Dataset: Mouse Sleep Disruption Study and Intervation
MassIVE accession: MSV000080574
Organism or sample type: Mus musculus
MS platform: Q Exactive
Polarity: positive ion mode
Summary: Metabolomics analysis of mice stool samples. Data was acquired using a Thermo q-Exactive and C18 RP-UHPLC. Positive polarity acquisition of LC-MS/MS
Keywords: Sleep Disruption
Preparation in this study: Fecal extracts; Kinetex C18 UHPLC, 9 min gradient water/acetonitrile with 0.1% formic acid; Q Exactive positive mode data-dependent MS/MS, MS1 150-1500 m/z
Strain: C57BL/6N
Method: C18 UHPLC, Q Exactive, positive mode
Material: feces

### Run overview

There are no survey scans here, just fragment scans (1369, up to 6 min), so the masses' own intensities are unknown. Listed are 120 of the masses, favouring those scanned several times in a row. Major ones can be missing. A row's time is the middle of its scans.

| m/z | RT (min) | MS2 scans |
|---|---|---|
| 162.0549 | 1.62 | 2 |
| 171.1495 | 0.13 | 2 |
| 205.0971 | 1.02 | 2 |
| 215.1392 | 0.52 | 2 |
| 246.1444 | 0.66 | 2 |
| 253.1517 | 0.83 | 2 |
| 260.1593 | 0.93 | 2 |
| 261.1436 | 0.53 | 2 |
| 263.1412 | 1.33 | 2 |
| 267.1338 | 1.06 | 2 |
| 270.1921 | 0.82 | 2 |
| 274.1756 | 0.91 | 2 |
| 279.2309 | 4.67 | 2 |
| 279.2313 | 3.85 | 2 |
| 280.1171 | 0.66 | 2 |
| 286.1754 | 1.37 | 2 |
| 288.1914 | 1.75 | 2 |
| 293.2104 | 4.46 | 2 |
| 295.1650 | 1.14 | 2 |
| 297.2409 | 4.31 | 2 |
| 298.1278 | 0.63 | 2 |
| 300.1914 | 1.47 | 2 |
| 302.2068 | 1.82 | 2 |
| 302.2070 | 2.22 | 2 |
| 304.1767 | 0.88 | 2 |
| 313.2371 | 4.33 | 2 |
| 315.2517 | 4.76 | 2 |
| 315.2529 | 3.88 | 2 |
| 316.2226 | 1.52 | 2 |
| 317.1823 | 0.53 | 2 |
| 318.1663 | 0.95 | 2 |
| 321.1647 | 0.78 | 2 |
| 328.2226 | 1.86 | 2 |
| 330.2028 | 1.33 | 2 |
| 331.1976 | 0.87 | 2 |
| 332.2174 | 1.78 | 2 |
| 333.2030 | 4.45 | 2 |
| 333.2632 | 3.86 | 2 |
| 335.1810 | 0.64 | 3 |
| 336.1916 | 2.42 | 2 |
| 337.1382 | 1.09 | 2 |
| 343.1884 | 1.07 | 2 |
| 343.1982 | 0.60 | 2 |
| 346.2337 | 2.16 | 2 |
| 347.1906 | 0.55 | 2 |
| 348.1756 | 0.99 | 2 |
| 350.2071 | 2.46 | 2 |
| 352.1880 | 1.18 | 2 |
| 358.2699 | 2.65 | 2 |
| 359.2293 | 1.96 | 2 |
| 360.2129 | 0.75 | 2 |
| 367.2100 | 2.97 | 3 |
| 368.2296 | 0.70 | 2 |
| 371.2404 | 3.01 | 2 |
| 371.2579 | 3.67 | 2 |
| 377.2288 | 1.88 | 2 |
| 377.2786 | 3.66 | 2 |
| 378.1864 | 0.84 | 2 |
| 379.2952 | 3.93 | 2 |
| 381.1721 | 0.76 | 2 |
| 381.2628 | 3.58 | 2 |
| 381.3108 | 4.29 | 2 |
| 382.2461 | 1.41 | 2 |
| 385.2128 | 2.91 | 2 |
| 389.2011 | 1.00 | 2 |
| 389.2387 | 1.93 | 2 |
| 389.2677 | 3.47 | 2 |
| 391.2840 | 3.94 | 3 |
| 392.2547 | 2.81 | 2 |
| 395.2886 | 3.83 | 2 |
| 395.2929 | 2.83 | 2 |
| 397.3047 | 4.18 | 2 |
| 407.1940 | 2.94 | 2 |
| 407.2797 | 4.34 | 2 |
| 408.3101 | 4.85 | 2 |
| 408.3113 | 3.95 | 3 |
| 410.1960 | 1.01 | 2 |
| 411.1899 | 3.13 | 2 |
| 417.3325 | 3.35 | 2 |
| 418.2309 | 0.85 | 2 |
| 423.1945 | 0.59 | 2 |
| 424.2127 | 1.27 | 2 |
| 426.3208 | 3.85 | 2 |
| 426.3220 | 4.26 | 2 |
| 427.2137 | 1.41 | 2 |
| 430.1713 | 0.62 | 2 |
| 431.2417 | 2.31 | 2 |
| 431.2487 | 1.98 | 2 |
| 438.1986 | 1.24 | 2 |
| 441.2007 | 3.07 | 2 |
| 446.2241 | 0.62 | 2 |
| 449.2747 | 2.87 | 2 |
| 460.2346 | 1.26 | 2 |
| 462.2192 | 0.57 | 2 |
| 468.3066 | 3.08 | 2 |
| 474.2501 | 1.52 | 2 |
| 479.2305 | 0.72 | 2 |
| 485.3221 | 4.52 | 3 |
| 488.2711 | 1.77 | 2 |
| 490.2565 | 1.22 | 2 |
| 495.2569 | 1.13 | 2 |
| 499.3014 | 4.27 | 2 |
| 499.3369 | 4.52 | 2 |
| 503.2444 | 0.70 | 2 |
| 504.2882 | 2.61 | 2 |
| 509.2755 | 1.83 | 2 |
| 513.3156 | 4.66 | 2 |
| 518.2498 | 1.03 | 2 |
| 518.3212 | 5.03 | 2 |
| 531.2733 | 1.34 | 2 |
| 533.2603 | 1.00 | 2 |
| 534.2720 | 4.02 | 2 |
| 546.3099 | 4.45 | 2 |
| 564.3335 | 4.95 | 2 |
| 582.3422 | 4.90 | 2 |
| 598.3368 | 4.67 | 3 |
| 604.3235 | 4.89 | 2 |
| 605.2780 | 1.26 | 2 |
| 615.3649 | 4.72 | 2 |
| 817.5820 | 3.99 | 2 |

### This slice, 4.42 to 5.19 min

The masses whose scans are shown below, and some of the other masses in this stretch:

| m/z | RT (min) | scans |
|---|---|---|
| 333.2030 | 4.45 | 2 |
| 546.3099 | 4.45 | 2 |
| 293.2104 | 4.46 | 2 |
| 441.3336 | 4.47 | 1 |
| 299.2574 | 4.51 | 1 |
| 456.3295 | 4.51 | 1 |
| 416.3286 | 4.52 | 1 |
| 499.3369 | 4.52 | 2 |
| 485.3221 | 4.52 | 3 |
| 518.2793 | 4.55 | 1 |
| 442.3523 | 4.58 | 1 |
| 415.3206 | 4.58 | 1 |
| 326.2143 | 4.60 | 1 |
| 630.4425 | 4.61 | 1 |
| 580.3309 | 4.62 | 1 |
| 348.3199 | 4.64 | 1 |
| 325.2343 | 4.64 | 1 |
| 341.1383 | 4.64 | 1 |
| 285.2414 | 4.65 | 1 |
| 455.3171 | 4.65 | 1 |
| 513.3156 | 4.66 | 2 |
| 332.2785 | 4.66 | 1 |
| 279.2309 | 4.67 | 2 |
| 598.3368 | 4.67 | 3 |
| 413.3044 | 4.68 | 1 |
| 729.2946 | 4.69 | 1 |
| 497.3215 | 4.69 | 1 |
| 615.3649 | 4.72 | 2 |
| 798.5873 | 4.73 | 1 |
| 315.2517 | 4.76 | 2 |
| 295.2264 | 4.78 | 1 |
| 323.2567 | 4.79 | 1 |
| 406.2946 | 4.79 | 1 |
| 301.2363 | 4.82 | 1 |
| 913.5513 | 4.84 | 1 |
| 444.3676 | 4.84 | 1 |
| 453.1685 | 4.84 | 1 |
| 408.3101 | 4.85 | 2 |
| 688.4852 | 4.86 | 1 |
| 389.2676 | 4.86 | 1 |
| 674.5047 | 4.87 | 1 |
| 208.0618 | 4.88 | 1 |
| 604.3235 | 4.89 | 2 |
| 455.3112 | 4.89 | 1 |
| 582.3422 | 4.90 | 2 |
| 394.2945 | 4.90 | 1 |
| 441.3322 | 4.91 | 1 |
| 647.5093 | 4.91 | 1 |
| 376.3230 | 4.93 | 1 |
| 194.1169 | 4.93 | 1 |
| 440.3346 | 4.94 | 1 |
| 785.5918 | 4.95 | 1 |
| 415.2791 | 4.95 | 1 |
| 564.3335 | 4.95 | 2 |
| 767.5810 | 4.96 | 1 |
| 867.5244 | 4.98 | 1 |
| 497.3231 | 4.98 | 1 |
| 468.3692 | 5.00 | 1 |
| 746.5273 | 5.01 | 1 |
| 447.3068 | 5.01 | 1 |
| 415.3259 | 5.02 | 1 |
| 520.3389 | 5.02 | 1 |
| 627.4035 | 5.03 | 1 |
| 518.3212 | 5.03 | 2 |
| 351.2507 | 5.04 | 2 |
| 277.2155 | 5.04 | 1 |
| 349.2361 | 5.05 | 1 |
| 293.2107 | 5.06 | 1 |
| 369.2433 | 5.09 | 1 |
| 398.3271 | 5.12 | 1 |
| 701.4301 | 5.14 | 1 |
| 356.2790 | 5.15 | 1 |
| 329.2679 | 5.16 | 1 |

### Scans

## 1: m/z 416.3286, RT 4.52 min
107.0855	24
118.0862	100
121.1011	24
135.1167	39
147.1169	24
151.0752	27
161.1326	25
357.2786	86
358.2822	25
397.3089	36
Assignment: Tentative formulas, best first: C25H42N3O2+ 0.35. Small ions: 161.1326 C12H17+, 147.1169 C11H15+, 135.1167 C10H15+, 121.1011 C9H13+, 118.0862 C5H12NO2+, 107.0855 C8H11+.

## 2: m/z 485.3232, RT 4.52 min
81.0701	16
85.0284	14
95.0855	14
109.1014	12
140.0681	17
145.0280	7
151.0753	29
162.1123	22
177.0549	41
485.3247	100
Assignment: Small ions: 109.1014 C8H13+, 95.0855 C7H11+, 85.0284 C4H5O2+, 81.0701 C6H9+.

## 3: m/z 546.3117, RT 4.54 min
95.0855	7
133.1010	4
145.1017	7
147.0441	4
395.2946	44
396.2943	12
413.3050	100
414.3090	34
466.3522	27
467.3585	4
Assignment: Best ion formula, uncertain: C27H48NO8S+. This scan alone may not settle the call.

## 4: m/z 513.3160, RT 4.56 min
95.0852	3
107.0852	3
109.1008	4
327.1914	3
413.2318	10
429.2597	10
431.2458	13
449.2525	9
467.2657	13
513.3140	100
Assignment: Small ions: 109.1008 C8H13+, 107.0852 C8H11+, 95.0852 C7H11+.

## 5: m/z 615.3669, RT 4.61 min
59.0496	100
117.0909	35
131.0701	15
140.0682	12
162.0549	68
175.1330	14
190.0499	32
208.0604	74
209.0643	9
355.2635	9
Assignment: Small ions: 59.0496 C3H7O+.

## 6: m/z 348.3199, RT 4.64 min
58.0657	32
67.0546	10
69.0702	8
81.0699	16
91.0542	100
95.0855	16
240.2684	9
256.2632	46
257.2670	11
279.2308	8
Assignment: Small ions: 95.0855 C7H11+, 91.0542 C7H7+, 81.0699 C6H9+, 69.0702 C5H9+, 67.0546 C5H7+, 58.0657 C3H8N+.

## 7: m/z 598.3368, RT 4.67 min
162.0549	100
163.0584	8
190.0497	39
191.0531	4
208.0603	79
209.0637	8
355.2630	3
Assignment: Tentative formulas, best first: C31H52NO8S+ 0.12.

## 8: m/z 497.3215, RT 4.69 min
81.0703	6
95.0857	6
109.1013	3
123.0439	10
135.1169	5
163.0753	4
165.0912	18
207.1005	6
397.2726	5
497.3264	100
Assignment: Small ions: 135.1169 C10H15+, 109.1013 C8H13+, 95.0857 C7H11+, 81.0703 C6H9+.

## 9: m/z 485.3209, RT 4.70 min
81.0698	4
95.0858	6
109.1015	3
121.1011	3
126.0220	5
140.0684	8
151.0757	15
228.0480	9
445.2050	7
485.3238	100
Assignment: Small ions: 121.1011 C9H13+, 109.1015 C8H13+, 95.0858 C7H11+, 81.0698 C6H9+.

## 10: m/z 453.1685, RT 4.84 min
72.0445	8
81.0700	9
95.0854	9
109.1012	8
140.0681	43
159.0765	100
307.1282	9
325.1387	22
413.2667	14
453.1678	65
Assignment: Small ions: 109.1012 C8H13+, 95.0854 C7H11+, 81.0700 C6H9+, 72.0445 C3H6NO+.

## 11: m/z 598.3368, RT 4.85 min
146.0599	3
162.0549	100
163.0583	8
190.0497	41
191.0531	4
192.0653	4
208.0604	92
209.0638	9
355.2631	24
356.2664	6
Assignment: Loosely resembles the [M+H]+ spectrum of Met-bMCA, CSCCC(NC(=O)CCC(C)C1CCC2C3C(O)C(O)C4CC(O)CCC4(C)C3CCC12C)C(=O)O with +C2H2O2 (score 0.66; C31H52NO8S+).

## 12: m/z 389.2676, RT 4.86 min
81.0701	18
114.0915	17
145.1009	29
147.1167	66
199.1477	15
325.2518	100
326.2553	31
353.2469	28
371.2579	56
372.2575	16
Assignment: Ion C24H37O4+, likely [M+H]+ of C24H36O4; structure open. Confidence 0.84. Likely class: Steroids and steroid derivatives.
Chance of each structure for C24H36O4 [M+H]+:
  3,12-Diketocholanic acid, CC(CCC(=O)O)C1CCC2C3CCC4CC(=O)CCC4(C)C3CC(=O)C12C (0.48)
  7,12-Dioxo-5beta-cholan-24-oic acid, CC(CCC(=O)O)C1CCC2C3C(=O)CC4CCCCC4(C)C3CC(=O)C12C (0.04)
  CC(CCC(=O)O)C1CCC2C3CCC4CCCC(=O)C4(C)C3CC(=O)C12C (0.04)
  3,7-Diketocholanic acid, CC(CCC(=O)O)C1CCC2C3C(=O)CC4CC(=O)CCC4(C)C3CCC12C (0.03)
  other (0.41)
Assigned peaks:
  m/z 371.2579 C24H35O3+ (H2O lost)
  m/z 353.2469 C24H33O2+ (2 H2O lost)
  m/z 325.2518 C23H33O+ (CH2O2 + H2O lost)
  m/z 199.1477 C15H19+
  m/z 147.1167 C11H15+
  m/z 145.1009 C11H13+
  m/z 81.0701 C6H9+

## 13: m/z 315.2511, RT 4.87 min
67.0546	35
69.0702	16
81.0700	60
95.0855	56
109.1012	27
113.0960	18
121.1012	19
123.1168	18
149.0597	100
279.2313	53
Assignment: Ion C18H35O4+, likely [M+H]+ of C18H34O4; structure open. Confidence 0.75. Likely class: Fatty Acyls.
Assigned peaks:
  m/z 279.2313 C18H31O2+ (2 H2O lost)
  m/z 123.1168 C9H15+
  m/z 121.1012 C9H13+
  m/z 113.0960 C7H13O+
  m/z 109.1012 C8H13+
  m/z 95.0855 C7H11+
  m/z 81.0700 C6H9+
  m/z 69.0702 C5H9+
  m/z 67.0546 C5H7+

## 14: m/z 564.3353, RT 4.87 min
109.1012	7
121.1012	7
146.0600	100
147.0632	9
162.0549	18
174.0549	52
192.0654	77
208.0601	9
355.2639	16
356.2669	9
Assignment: Best ion formula, uncertain: C34H46NO6+. This scan alone may not settle the call. Confidence 0.69.
Chance of each structure for C34H45NO6 [M+H]+:
  CC(CCC(=O)O)C1CCC2C3C(=O)CC4CC(OC(=O)CC5C(=O)Nc6ccccc65)CCC4(C)C3CCC12C (in silico) (0.09)
  CC(CCC(=O)O)C1CCC2C3CCC4CC(OC(=O)CC5C(=O)Nc6ccccc65)CCC4(C)C3CC(=O)C12C (in silico) (0.03)
  other (0.88)
Assigned peaks:
  m/z 355.2639 C24H35O2+
  m/z 208.0601 C10H10NO4+
  m/z 192.0654 C10H10NO3+
  m/z 174.0549 C10H8NO2+
  m/z 162.0549 C9H8NO2+
  m/z 146.0600 C9H8NO+
  m/z 121.1012 C9H13+
  m/z 109.1012 C8H13+

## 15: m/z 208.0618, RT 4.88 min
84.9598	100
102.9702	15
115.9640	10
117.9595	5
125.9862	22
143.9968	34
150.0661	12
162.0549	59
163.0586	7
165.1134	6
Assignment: Ion C10H10NO4+, likely [M+H]+ of C10H9NO4; structure open. Some main peaks are unassigned, so the spectrum may be mixed.

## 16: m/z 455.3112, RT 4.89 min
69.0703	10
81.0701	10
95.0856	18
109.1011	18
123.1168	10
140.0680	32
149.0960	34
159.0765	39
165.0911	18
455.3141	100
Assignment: Small ions: 123.1168 C9H15+, 109.1011 C8H13+, 95.0856 C7H11+, 81.0701 C6H9+, 69.0703 C5H9+.

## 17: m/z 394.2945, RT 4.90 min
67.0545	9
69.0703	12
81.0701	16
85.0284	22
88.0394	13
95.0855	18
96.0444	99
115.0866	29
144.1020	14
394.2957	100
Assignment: Tentative formulas, best first: C23H40NO4+ 0.66. Assuming C23H40NO4+: assigned product ions: 144.1020 C7H14NO2+, 96.0444 C5H6NO+, 95.0855 C7H11+, 88.0394 C3H6NO2+, 85.0284 C4H5O2+, 81.0701 C6H9+, 69.0703 C5H9+, 67.0545 C5H7+.

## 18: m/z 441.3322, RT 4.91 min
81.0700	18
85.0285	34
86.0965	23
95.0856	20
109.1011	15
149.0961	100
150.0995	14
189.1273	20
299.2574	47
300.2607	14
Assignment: Best ion formula, uncertain: C24H45N2O5+. This ion alone may not settle the call. Confidence 0.59.
Assigned peaks:
  m/z 299.2574 C18H35O3+
  m/z 189.1273 C13H17O+
  m/z 149.0961 C10H13O+
  m/z 109.1011 C8H13+
  m/z 95.0856 C7H11+
  m/z 86.0965 C5H12N+
  m/z 85.0285 C4H5O2+
  m/z 81.0700 C6H9+

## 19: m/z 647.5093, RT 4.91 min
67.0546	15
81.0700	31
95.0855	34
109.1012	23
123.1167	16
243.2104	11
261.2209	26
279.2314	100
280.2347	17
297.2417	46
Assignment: Best ion formula, uncertain: C36H71O9+. This ion alone may not settle the call. Confidence 0.83.
Assigned peaks:
  m/z 297.2417 C18H33O3+
  m/z 279.2314 C18H31O2+
  m/z 261.2209 C18H29O+
  m/z 243.2104 C18H27+
  m/z 123.1167 C9H15+
  m/z 109.1012 C8H13+
  m/z 95.0855 C7H11+
  m/z 81.0700 C6H9+
  m/z 67.0546 C5H7+

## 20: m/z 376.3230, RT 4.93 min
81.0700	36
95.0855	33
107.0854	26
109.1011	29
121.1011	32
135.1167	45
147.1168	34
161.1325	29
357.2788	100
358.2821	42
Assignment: Ion C24H42NO2+, likely [M]+ of C24H42NO2; structure open. Confidence 0.80.
Assigned peaks:
  m/z 161.1325 C12H17+
  m/z 147.1168 C11H15+
  m/z 135.1167 C10H15+
  m/z 121.1011 C9H13+
  m/z 109.1011 C8H13+
  m/z 107.0854 C8H11+
  m/z 95.0855 C7H11+
  m/z 81.0700 C6H9+

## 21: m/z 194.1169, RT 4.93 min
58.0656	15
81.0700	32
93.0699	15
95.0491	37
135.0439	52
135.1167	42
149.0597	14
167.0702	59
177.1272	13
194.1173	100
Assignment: Ion formula C11H16NO2+; adduct and structure open. Confidence 0.94.
Assigned peaks:
  m/z 194.1173 C11H16NO2+ precursor
  m/z 149.0597 C9H9O2+ (C2H7N lost)
  m/z 135.1167 C10H15+ (CHNO2 lost)
  m/z 135.0439 C8H7O2+ (C3H9N lost)
  m/z 95.0491 C6H7O+ (C5H9NO lost)
  m/z 93.0699 C7H9+
  m/z 81.0700 C6H9+
  m/z 58.0656 C3H8N+

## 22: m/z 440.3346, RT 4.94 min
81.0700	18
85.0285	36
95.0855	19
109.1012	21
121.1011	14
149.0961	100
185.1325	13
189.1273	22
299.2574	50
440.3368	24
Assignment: Best ion formula, uncertain: C25H46NO5+. Confidence 0.74.
Assigned peaks:
  m/z 440.3368 C25H46NO5+ precursor
  m/z 299.2574 C18H35O3+
  m/z 189.1273 C13H17O+
  m/z 185.1325 C14H17+
  m/z 149.0961 C10H13O+
  m/z 121.1011 C9H13+
  m/z 109.1012 C8H13+
  m/z 95.0855 C7H11+
  m/z 85.0285 C4H5O2+
  m/z 81.0700 C6H9+

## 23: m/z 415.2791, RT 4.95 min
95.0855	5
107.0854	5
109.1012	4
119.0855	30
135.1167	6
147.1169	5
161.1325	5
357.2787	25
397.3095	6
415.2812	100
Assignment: Tentatively Deoxycholic acid, CC(CCC(=O)O)C1CCC2C3CCC4CC(O)CCC4(C)C3CC(O)C12C (C24H40O4, [M+Na]+). Confidence 0.63.
Chance of each structure for C24H40O4 [M+Na]+:
  Deoxycholic acid, CC(CCC(=O)O)C1CCC2C3CCC4CC(O)CCC4(C)C3CC(O)C12C (0.63)
  other (0.37)
Assigned peaks:
  m/z 415.2812 C24H40NaO4+ precursor
  m/z 357.2787 C24H37O2+
  m/z 161.1325 C12H17+
  m/z 147.1169 C11H15+
  m/z 135.1167 C10H15+
  m/z 119.0855 C9H11+
  m/z 109.1012 C8H13+
  m/z 107.0854 C8H11+
  m/z 95.0855 C7H11+

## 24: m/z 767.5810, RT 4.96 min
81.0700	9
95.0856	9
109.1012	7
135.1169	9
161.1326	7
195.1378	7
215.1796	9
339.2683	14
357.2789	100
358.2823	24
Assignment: Tentatively CC(CCC(=O)OC1CCC2(C)C(CCC3C2CC(O)C2(C)C(C(C)CCC(=O)O)CCC32)C1)C1CCC2C3CCC4CC(O)CCC4(C)C3CC(O)C12C or a related isomer (C48H78O7, [M+H]+). Confidence 0.51. Likely class: Steroids and steroid derivatives.
Assigned peaks:
  m/z 357.2789 C24H37O2+
  m/z 339.2683 C24H35O+
  m/z 215.1796 C16H23+
  m/z 195.1378 C12H19O2+
  m/z 161.1326 C12H17+
  m/z 135.1169 C10H15+
  m/z 109.1012 C8H13+
  m/z 95.0856 C7H11+
  m/z 81.0700 C6H9+

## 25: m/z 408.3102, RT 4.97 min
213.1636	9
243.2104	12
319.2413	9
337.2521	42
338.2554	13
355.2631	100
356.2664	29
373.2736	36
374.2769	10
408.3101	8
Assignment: Tentatively 7alpha-hydroxy-3-oxo-5beta-cholan-24-oate, CC(CCC(=O)O)C1CCC2C3C(O)CC4CC(=O)CCC4(C)C3CCC12C or a related isomer (C24H38O4, [M+NH4]+). Confidence 0.67. Likely class: Steroids and steroid derivatives.
Assigned peaks:
  m/z 408.3101 C24H42NO4+ precursor
  m/z 373.2736 C24H37O3+ (H2O + NH3 lost)
  m/z 355.2631 C24H35O2+ (2 H2O + NH3 lost)
  m/z 337.2521 C24H33O+
  m/z 319.2413 C24H31+
  m/z 243.2104 C18H27+
  m/z 213.1636 C16H21+

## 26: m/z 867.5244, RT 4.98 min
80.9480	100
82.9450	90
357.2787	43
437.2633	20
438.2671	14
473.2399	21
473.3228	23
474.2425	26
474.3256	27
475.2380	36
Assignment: Unknown.

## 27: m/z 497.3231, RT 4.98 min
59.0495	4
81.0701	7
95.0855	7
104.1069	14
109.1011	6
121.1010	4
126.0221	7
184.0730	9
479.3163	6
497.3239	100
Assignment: Small ions: 121.1010 C9H13+, 109.1011 C8H13+, 104.1069 C5H14NO+, 95.0855 C7H11+, 81.0701 C6H9+, 59.0495 C3H7O+.

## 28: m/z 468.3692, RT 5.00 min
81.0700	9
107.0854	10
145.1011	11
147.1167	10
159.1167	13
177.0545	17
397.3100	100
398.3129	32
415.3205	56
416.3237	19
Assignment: [M+NH4]+ of C27H46O5, probably trihydroxycholestanoic acid, CC(CCCC(C)C1CCC2C3C(O)CC4CC(O)CCC4(C)C3CC(O)C12C)C(=O)O. Confidence 0.76. Likely class: Steroids and steroid derivatives.
Chance of each structure for C27H46O5 [M+NH4]+:
  trihydroxycholestanoic acid, CC(CCCC(C)C1CCC2C3C(O)CC4CC(O)CCC4(C)C3CC(O)C12C)C(=O)O (0.76)
  CC(CCCC(C)C1CC(O)C2C3C(O)CC4CC(O)CCC4(C)C3CCC12C)C(=O)O (0.03)
  other (0.21)
Assigned peaks:
  m/z 415.3205 C27H43O3+ (2 H2O + NH3 lost)
  m/z 397.3100 C27H41O2+
  m/z 177.0545 C10H9O3+
  m/z 159.1167 C12H15+
  m/z 147.1167 C11H15+
  m/z 145.1011 C11H13+
  m/z 107.0854 C8H11+
  m/z 81.0700 C6H9+

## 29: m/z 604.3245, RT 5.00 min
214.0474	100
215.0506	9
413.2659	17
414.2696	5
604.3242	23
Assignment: Best ion formula, uncertain: C34H47NNaO7+. Confidence 0.64.
Chance of each structure for C34H47NO7 [M+Na]+:
  CC(CCC(=O)O)C1CCC2C3C(O)CC4CC(OC(=O)CC5C(=O)Nc6ccccc65)CCC4(C)C3CC(O)C12C (in silico) (0.23)
  other (0.77)
Assigned peaks:
  m/z 604.3242 C34H47NNaO7+ precursor
  m/z 214.0474 C10H9NNaO3+

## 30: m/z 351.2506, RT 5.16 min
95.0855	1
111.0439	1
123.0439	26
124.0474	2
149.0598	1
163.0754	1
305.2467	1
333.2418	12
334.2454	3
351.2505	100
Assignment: Best ion formula, uncertain: C21H35O4+. This scan alone may not settle the call. Confidence 0.77.
Assigned peaks:
  m/z 351.2505 C21H35O4+ precursor
  m/z 333.2418 C21H33O3+ (H2O lost)
  m/z 123.0439 C7H7O2+

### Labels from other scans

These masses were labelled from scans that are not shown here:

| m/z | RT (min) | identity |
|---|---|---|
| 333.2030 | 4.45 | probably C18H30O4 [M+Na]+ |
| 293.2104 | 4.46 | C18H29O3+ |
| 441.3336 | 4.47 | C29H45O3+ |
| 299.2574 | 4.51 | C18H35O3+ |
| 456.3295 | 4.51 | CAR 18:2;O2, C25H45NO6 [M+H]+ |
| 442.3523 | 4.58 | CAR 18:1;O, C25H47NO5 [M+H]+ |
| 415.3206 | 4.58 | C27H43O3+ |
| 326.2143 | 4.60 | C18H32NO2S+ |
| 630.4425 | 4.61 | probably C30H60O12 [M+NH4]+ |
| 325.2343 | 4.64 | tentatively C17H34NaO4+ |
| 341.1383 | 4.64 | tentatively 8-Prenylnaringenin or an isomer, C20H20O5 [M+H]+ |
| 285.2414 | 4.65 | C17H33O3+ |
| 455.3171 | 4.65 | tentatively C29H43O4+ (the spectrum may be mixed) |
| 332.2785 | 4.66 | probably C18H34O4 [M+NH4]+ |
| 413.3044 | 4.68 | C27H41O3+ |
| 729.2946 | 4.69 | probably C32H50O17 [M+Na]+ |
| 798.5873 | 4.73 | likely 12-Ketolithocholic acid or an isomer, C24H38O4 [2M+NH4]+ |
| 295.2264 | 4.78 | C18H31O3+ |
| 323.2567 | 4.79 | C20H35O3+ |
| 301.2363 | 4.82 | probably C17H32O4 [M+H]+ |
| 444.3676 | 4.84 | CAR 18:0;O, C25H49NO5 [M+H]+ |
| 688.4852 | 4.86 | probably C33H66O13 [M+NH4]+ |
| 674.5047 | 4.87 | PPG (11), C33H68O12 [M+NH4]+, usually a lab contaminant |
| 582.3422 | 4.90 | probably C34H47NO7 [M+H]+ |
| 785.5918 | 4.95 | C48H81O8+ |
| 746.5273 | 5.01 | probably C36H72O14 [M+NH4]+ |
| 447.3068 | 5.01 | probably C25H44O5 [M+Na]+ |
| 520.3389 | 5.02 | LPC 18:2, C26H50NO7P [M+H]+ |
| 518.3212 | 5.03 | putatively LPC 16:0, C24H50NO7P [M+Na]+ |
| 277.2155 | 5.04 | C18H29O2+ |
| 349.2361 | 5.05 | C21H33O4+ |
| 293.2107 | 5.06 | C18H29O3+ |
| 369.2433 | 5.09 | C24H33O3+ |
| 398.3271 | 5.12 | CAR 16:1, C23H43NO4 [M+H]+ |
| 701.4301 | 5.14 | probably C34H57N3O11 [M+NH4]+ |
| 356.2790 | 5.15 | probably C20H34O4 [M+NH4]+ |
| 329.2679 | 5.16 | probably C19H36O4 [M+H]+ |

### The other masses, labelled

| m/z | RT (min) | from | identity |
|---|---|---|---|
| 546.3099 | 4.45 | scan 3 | tentatively C27H48NO8S+ |
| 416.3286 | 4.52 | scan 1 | unlabelled |
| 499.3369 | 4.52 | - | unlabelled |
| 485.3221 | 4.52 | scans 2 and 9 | unlabelled |
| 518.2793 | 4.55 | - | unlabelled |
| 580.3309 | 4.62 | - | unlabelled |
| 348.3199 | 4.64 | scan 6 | unlabelled |
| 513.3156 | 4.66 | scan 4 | unlabelled |
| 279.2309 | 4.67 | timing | probably [M+H-2H2O]+ of the molecule that gives 332.2785 (C18H34O4) |
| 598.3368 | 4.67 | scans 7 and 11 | unlabelled |
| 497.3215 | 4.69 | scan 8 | unlabelled |
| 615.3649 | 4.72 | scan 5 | unlabelled |
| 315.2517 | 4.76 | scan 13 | probably C18H34O4 [M+H]+ |
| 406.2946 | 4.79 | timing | probably [M+NH4]+ of the molecule that gives 389.2676 (C24H36O4) |
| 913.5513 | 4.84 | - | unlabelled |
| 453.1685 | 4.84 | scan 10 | unlabelled |
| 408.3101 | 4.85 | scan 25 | tentatively 7alpha-hydroxy-3-oxo-5beta-cholan-24-oate or an isomer, C24H38O4 [M+NH4]+ |
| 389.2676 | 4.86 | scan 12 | probably C24H36O4 [M+H]+ |
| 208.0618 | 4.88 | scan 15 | probably C10H9NO4 [M+H]+ (the spectrum may be mixed) |
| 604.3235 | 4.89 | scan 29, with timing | probably [M+Na]+ of the molecule that gives 582.3422 (C34H47NO7) |
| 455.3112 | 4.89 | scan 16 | unlabelled |
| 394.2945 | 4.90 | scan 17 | unlabelled |
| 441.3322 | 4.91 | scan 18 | tentatively C24H45N2O5+ |
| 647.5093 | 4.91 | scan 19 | tentatively C36H71O9+ |
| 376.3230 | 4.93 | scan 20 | probably C24H42NO2 [M]+ |
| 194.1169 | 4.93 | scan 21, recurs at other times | C11H16NO2+ (perhaps background, or a peak's tail) |
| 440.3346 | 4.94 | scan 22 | tentatively C25H46NO5+ |
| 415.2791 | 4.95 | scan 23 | tentatively Deoxycholic acid, C24H40O4 [M+Na]+ |
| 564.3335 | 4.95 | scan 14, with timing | probably [M+H-H2O]+ of the molecule that gives 582.3422 (C34H47NO7) |
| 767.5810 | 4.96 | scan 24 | tentatively CC(CCC(=O)OC1CCC2(C)C(CCC3C2CC(O)C2(C)C(C(C)CCC(=O)O)CCC32)C1)C1CCC2C3CCC4CC(O)CCC4(C)C3CC(O)C12C or an isomer, C48H78O7 [M+H]+ |
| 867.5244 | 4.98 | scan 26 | unlabelled |
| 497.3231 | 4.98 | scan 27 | unlabelled |
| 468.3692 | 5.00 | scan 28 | likely trihydroxycholestanoic acid, C27H46O5 [M+NH4]+ |
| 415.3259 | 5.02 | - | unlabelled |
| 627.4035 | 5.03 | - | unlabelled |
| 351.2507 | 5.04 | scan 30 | tentatively C21H35O4+ |

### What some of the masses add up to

- At 4.66 min, 2 masses probably come from one molecule, C18H34O4: 332.2785 [M+NH4]+ and 279.2309 [M+H-2H2O]+.
- At 4.86 min, 2 masses probably come from one molecule, C24H36O4: 389.2676 [M+H]+ and 406.2946 [M+NH4]+.
- At 4.90 min, 3 masses probably come from one molecule, C34H47NO7: 582.3422 [M+H]+, 604.3235 [M+Na]+ and 564.3335 [M+H-H2O]+.